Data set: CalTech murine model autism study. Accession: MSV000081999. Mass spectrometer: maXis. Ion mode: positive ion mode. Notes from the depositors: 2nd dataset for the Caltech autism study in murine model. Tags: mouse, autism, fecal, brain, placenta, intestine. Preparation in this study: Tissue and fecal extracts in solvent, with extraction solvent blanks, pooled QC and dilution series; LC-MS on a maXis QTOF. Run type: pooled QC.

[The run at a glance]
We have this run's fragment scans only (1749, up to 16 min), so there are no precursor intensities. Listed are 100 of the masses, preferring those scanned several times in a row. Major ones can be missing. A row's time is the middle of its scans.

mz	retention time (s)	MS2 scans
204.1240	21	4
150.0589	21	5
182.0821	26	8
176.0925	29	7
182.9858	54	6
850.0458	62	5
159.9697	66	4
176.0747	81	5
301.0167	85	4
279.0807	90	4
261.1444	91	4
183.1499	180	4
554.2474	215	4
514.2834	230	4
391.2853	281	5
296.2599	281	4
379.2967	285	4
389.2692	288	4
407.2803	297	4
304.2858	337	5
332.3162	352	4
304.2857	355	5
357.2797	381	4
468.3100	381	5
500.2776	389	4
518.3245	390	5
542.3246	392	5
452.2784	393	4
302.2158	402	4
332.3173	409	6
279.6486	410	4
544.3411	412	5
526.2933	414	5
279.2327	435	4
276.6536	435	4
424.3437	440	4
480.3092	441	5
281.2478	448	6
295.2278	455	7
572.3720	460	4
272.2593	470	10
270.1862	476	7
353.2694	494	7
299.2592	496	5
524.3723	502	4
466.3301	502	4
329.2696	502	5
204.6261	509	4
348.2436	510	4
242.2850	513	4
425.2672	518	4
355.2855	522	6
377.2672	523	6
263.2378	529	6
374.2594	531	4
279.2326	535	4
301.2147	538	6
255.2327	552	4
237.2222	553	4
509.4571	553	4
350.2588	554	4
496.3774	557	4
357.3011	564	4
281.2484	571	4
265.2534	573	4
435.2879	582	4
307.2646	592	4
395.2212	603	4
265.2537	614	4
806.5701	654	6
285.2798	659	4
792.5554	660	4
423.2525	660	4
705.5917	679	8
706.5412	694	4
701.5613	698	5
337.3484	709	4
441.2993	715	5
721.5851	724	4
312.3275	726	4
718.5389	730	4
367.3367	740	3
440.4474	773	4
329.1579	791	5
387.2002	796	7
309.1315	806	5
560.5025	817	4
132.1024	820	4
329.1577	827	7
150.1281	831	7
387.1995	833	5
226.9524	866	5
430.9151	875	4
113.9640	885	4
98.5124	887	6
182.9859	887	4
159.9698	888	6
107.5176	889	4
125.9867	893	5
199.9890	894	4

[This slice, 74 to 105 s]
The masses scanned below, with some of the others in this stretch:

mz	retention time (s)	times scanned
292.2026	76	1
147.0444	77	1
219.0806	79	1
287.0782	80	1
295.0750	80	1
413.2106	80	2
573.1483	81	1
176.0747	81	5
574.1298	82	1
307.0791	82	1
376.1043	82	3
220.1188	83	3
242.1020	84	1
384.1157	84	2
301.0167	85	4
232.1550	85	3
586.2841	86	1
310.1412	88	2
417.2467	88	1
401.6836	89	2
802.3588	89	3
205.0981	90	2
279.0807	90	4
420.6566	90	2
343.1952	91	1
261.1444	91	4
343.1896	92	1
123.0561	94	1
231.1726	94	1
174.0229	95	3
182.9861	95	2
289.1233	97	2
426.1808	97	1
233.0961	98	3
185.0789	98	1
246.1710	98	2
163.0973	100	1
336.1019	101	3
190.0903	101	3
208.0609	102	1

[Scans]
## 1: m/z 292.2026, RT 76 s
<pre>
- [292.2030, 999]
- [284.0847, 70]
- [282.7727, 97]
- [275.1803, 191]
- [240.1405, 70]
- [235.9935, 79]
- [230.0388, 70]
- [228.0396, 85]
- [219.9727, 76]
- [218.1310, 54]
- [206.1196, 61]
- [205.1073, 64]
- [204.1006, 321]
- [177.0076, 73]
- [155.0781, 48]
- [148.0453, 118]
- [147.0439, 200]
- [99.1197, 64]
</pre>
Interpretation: Tentative composition C16H26N3O2+.

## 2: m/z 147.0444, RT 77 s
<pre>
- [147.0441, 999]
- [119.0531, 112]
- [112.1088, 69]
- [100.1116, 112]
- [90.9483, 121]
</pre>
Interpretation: Tentative composition C9H7O2+.

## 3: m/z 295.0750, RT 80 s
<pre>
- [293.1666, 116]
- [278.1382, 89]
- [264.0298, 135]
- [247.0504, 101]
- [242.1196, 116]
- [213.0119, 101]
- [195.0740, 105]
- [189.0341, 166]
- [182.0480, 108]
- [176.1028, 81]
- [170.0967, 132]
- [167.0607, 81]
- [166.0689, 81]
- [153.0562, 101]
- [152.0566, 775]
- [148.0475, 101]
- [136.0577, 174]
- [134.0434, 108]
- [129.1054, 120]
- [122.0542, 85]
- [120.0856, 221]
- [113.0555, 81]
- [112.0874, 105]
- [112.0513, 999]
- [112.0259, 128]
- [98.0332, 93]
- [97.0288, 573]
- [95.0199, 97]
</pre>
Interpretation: Fragments with one fitting formula: 170.0967 C12H12N+, 97.0288 C5H5O2+.

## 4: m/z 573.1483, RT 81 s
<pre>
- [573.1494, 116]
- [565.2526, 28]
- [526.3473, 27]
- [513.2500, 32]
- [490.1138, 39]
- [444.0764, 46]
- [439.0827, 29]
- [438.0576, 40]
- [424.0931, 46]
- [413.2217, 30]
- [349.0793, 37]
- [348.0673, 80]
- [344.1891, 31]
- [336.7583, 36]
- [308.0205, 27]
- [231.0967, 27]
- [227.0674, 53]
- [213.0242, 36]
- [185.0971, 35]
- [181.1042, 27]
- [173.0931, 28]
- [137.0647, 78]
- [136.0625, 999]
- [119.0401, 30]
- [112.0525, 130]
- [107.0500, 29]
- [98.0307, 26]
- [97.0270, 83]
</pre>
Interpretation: Tentative composition C19H26N8O11P+.
Ranked candidates for C19H25N8O11P [M+H]+: Nc1ccn(C2OC(COP(=O)(O)OC3C(CO)OC(n4cnc5c(N)ncnc54)C3O)C(O)C2O)c(=O)n1 (0.09); Nc1ccn(C2OC(COP(=O)(O)OC3C(O)C(CO)OC3n3cnc4c(N)ncnc43)C(O)C2O)c(=O)n1 (0.09); CpA, Nc1ccn(C2OC(CO)C(OP(=O)(O)OCC3OC(n4cnc5c(N)ncnc54)C(O)C3O)C2O)c(=O)n1 (0.09); other (0.73)
Fragment ions: 136.0625 = C5H6N5+; 573.1494 = precursor

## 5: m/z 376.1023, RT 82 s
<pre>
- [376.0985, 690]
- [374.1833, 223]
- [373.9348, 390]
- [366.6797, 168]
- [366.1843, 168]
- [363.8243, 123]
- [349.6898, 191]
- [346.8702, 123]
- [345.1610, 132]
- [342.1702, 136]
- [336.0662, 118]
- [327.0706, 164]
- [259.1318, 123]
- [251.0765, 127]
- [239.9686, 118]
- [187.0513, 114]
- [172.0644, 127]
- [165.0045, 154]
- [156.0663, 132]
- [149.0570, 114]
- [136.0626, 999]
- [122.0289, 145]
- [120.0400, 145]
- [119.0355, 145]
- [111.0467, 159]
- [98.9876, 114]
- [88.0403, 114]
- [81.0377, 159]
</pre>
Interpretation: Fragments with one fitting formula: 156.0663 C7H10NO3+, 119.0355 C5H3N4+.

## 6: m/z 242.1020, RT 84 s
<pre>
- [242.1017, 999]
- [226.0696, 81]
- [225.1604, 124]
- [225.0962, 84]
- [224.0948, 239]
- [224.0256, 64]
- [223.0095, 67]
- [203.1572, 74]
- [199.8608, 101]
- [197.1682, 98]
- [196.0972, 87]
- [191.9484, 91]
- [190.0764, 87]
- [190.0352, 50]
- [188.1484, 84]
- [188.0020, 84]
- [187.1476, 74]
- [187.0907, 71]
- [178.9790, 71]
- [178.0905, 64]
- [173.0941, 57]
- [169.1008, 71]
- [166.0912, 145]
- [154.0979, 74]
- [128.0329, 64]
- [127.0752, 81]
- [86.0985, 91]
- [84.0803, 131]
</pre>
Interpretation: Losses from the precursor: CH2O2 to 196.0972. Fragments with one fitting formula: 84.0803 C5H10N+. Commonly read as 84.0803 (lysine or pipecolate immonium), though other structures fit.

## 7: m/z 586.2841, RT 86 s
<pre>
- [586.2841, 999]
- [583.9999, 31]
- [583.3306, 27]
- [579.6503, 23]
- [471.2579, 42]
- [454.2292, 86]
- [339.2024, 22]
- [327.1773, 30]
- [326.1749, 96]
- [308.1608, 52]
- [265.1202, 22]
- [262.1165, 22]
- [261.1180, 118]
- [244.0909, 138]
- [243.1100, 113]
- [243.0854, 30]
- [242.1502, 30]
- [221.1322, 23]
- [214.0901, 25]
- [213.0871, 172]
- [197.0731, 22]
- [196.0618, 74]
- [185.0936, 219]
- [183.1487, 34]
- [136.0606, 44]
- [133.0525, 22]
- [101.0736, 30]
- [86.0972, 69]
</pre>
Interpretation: C24H40N7O10+; most likely C24H39N7O10 as [M+H]+. No structure assigned.
Ranked candidates for C24H39N7O10 [M+H]+: CC(C)CC(NC(=O)C1CCCN1C(=O)C(N)CC(=O)O)C(=O)NC(CCC(N)=O)C(=O)NC(CC(N)=O)C(=O)O (in silico) (0.12); other (0.88)
Fragment ions: 86.0972 = C5H12N+; 136.0606 = C4H10NO4+; 185.0936 = C8H13N2O3+; 213.0871 = C9H13N2O4+; 221.1322 = C17H17+; 242.1502 = C11H20N3O3+; 243.1100 = C9H15N4O4+; 261.1180 = C7H15N7O4+•; 308.1608 = C15H22N3O4+; 454.2292 = C20H32N5O7+; 471.2579 = C20H35N6O7+; 586.2841 = precursor

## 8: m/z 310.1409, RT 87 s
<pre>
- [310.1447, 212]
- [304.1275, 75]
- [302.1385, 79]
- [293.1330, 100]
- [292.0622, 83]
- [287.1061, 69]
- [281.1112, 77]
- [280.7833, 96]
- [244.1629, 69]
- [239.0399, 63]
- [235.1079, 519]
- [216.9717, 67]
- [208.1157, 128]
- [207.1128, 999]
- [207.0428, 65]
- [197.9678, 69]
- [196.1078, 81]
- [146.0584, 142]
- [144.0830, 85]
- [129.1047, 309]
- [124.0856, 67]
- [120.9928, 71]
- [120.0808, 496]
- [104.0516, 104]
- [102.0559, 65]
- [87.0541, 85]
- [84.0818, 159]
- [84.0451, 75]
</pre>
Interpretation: Tentative composition C14H20N3O5+.
Ranked candidates for C14H19N3O5 [M+H]+: Ser-Phe-Gly, NC(CO)C(=O)NC(Cc1ccccc1)C(=O)NCC(=O)O (0.32); Phe-Ser-Gly, NC(Cc1ccccc1)C(=O)NC(CO)C(=O)NCC(=O)O (0.06); other (0.62)
Fragment ions: 84.0451 = C4H6NO+; 84.0818 = C5H10N+; 102.0559 = C4H8NO2+; 120.0808 = C8H10N+; 196.1078 = C9H14N3O2+; 207.1128 = C11H15N2O2+; 235.1079 = C12H15N2O3+ loss of C2H5NO2

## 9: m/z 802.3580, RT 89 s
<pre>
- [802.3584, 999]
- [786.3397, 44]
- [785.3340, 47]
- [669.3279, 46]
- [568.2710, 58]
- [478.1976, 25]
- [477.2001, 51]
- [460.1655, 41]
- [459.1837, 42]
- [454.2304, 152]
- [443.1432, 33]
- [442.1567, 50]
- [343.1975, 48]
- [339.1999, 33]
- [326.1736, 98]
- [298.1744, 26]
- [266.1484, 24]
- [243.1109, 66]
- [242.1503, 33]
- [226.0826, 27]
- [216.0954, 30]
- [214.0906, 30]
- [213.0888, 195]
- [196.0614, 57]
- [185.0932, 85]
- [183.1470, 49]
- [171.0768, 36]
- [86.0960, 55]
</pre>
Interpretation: Losses from the precursor: NH3 to 785.3340. Fragments with one fitting formula: 171.0768 C7H11N2O3+, 86.0960 C5H12N+. Commonly read as 86.0960 (leucine or isoleucine immonium), though other structures fit.

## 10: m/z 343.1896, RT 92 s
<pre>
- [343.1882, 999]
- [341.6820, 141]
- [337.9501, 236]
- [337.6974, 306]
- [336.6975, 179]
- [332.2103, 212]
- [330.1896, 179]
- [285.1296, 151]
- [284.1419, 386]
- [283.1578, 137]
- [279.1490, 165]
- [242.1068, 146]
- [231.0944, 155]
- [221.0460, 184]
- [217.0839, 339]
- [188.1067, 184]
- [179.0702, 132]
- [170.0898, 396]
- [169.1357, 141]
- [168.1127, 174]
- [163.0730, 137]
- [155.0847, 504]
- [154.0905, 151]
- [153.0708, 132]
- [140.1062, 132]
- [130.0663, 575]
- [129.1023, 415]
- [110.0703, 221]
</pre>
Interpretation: Fragments with one fitting formula: 153.0708 C12H9+.

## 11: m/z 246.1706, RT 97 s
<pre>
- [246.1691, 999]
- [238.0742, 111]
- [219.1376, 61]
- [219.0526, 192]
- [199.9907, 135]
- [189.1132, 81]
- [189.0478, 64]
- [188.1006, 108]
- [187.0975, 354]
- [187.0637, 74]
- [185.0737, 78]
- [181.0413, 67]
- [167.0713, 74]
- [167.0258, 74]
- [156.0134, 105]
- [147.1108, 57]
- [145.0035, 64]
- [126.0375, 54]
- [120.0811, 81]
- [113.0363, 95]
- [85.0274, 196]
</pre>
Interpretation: Losses from the precursor: C3H9N to 187.0975.

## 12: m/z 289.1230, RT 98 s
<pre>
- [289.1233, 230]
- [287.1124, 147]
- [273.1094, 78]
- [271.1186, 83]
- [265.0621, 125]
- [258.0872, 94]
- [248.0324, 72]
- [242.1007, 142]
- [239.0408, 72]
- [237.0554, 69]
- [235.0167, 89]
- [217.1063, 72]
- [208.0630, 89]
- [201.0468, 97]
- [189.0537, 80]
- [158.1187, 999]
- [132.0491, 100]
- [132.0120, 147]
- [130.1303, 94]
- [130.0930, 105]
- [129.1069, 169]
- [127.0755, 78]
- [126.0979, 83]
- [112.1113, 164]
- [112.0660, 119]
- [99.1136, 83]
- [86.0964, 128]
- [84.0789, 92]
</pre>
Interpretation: Fragments with one fitting formula: 158.1187 C8H16NO2+, 86.0964 C5H12N+.

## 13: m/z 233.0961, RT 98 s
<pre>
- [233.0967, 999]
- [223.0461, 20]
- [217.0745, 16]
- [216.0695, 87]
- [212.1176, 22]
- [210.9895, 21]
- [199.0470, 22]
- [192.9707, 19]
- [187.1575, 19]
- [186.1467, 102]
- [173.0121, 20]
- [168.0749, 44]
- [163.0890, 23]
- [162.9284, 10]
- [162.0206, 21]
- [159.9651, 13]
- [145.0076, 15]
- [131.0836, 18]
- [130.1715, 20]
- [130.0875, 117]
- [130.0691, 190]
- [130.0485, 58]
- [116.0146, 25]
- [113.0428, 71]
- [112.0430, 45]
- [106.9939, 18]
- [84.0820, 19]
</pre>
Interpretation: Composition C9H17N2O3S+; not identified further.
Fragment ions: 113.0428 = C6H9S+; 130.0691 = C6H12NS+; 130.0875 = C6H12NO2+; 145.0076 = C4H5N2O2S+ loss of C5H12O; 216.0695 = C9H14NO3S+ loss of NH3; 233.0967 = precursor

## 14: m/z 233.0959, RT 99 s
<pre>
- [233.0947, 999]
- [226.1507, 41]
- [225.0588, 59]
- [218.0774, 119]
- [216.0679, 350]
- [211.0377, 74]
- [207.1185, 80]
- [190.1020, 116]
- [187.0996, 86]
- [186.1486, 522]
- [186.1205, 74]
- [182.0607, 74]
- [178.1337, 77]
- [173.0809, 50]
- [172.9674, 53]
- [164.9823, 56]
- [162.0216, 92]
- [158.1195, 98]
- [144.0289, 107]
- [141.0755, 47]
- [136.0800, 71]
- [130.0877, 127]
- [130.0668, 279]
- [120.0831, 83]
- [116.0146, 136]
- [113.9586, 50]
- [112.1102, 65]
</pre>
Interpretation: Tentative composition C9H17N2O3S+. This scan alone may not settle the call.

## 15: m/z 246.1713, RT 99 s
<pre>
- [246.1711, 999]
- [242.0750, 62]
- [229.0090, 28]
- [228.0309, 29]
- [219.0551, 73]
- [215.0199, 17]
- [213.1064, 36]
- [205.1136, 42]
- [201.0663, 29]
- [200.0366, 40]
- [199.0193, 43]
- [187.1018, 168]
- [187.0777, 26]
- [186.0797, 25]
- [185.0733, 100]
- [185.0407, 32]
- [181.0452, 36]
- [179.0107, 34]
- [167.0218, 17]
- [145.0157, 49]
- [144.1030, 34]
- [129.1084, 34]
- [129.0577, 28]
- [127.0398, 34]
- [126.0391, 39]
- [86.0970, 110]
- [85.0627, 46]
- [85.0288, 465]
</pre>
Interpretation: Composition C12H24NO4+; not identified further.
Fragment ions: 85.0288 = C4H5O2+; 86.0970 = C5H12N+; 127.0398 = C6H7O3+; 144.1030 = C7H14NO2+; 246.1711 = precursor

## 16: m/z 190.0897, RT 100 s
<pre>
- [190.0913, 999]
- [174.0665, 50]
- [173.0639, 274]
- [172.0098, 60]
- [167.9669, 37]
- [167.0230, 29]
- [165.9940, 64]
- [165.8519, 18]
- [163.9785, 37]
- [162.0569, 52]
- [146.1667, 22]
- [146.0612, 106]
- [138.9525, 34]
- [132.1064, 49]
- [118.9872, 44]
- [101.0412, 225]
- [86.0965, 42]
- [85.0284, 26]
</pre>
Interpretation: C8H16NO2S+; most likely C8H15NO2S as [M+H]+. No structure assigned.

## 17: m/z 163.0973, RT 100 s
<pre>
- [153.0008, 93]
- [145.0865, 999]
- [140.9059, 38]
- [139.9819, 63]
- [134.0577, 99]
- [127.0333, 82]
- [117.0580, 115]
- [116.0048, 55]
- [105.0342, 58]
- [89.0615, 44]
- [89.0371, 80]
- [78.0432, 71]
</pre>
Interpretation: Losses from the precursor: H2O to 145.0865. Fragments with one fitting formula: 145.0865 C7H13O3+. Candidate ion formulas, none certain: C7H15O4+, score 0.56. Top candidate: [M+H]+ of C7H14O4.

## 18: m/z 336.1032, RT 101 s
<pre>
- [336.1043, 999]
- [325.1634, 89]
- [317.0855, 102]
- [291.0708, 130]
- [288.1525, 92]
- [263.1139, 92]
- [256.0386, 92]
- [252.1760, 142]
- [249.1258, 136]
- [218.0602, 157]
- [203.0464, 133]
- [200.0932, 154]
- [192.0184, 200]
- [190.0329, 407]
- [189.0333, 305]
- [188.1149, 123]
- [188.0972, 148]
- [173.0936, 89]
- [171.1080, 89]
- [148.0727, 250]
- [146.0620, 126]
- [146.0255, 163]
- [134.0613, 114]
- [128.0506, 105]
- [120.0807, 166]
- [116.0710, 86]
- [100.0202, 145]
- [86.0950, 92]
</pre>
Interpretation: Fragments with one fitting formula: 128.0506 C9H6N+, 120.0807 C8H10N+, 116.0710 C5H10NO2+. Commonly read as 120.0807 (phenylalanine immonium), though other structures fit.

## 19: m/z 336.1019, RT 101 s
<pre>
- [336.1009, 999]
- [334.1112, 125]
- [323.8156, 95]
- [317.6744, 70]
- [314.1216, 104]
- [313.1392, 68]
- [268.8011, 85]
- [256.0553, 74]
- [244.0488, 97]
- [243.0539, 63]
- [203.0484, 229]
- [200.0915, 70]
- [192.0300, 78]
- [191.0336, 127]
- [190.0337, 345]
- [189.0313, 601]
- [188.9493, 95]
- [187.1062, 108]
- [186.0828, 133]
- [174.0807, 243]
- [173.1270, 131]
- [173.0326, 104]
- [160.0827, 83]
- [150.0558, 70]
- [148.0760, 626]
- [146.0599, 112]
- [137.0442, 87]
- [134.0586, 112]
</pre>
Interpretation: C15H18N3O4S+; most likely C15H17N3O4S as [M+H]+. No structure assigned.

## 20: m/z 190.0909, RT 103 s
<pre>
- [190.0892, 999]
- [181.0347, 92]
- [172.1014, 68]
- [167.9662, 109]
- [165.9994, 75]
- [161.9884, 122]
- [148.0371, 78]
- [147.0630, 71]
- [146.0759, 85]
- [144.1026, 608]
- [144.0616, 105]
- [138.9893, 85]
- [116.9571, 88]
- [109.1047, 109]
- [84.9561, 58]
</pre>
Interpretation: Tentative composition C8H16NO2S+. This scan alone may not settle the call.

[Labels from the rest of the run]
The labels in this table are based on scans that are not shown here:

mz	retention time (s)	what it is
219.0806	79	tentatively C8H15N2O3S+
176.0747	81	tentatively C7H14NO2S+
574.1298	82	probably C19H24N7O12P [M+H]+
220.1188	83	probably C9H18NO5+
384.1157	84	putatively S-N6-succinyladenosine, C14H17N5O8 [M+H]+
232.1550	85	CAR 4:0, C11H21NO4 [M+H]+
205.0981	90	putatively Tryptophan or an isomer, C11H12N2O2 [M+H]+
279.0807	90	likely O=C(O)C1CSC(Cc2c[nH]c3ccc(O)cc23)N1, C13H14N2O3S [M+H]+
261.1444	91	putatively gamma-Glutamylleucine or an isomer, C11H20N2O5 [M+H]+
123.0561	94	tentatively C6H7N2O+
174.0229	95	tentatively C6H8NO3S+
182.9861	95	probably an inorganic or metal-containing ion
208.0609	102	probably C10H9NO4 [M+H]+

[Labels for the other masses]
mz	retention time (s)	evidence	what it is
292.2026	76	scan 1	tentatively C16H26N3O2+
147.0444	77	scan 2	tentatively C9H7O2+
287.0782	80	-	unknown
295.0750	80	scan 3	unknown
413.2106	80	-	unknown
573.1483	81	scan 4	tentatively C19H26N8O11P+
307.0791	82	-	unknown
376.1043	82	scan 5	unknown
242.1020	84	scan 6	unknown
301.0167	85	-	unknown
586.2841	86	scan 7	probably C24H39N7O10 [M+H]+
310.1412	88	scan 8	tentatively C14H20N3O5+
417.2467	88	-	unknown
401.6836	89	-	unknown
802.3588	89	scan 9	unknown
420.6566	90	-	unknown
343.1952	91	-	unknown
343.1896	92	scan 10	unknown
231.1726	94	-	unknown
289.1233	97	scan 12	unknown
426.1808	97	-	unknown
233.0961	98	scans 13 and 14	C9H17N2O3S+
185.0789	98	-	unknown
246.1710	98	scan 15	C12H24NO4+
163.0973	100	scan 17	unknown
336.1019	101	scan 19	probably C15H17N3O4S [M+H]+
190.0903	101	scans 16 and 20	probably C8H15NO2S [M+H]+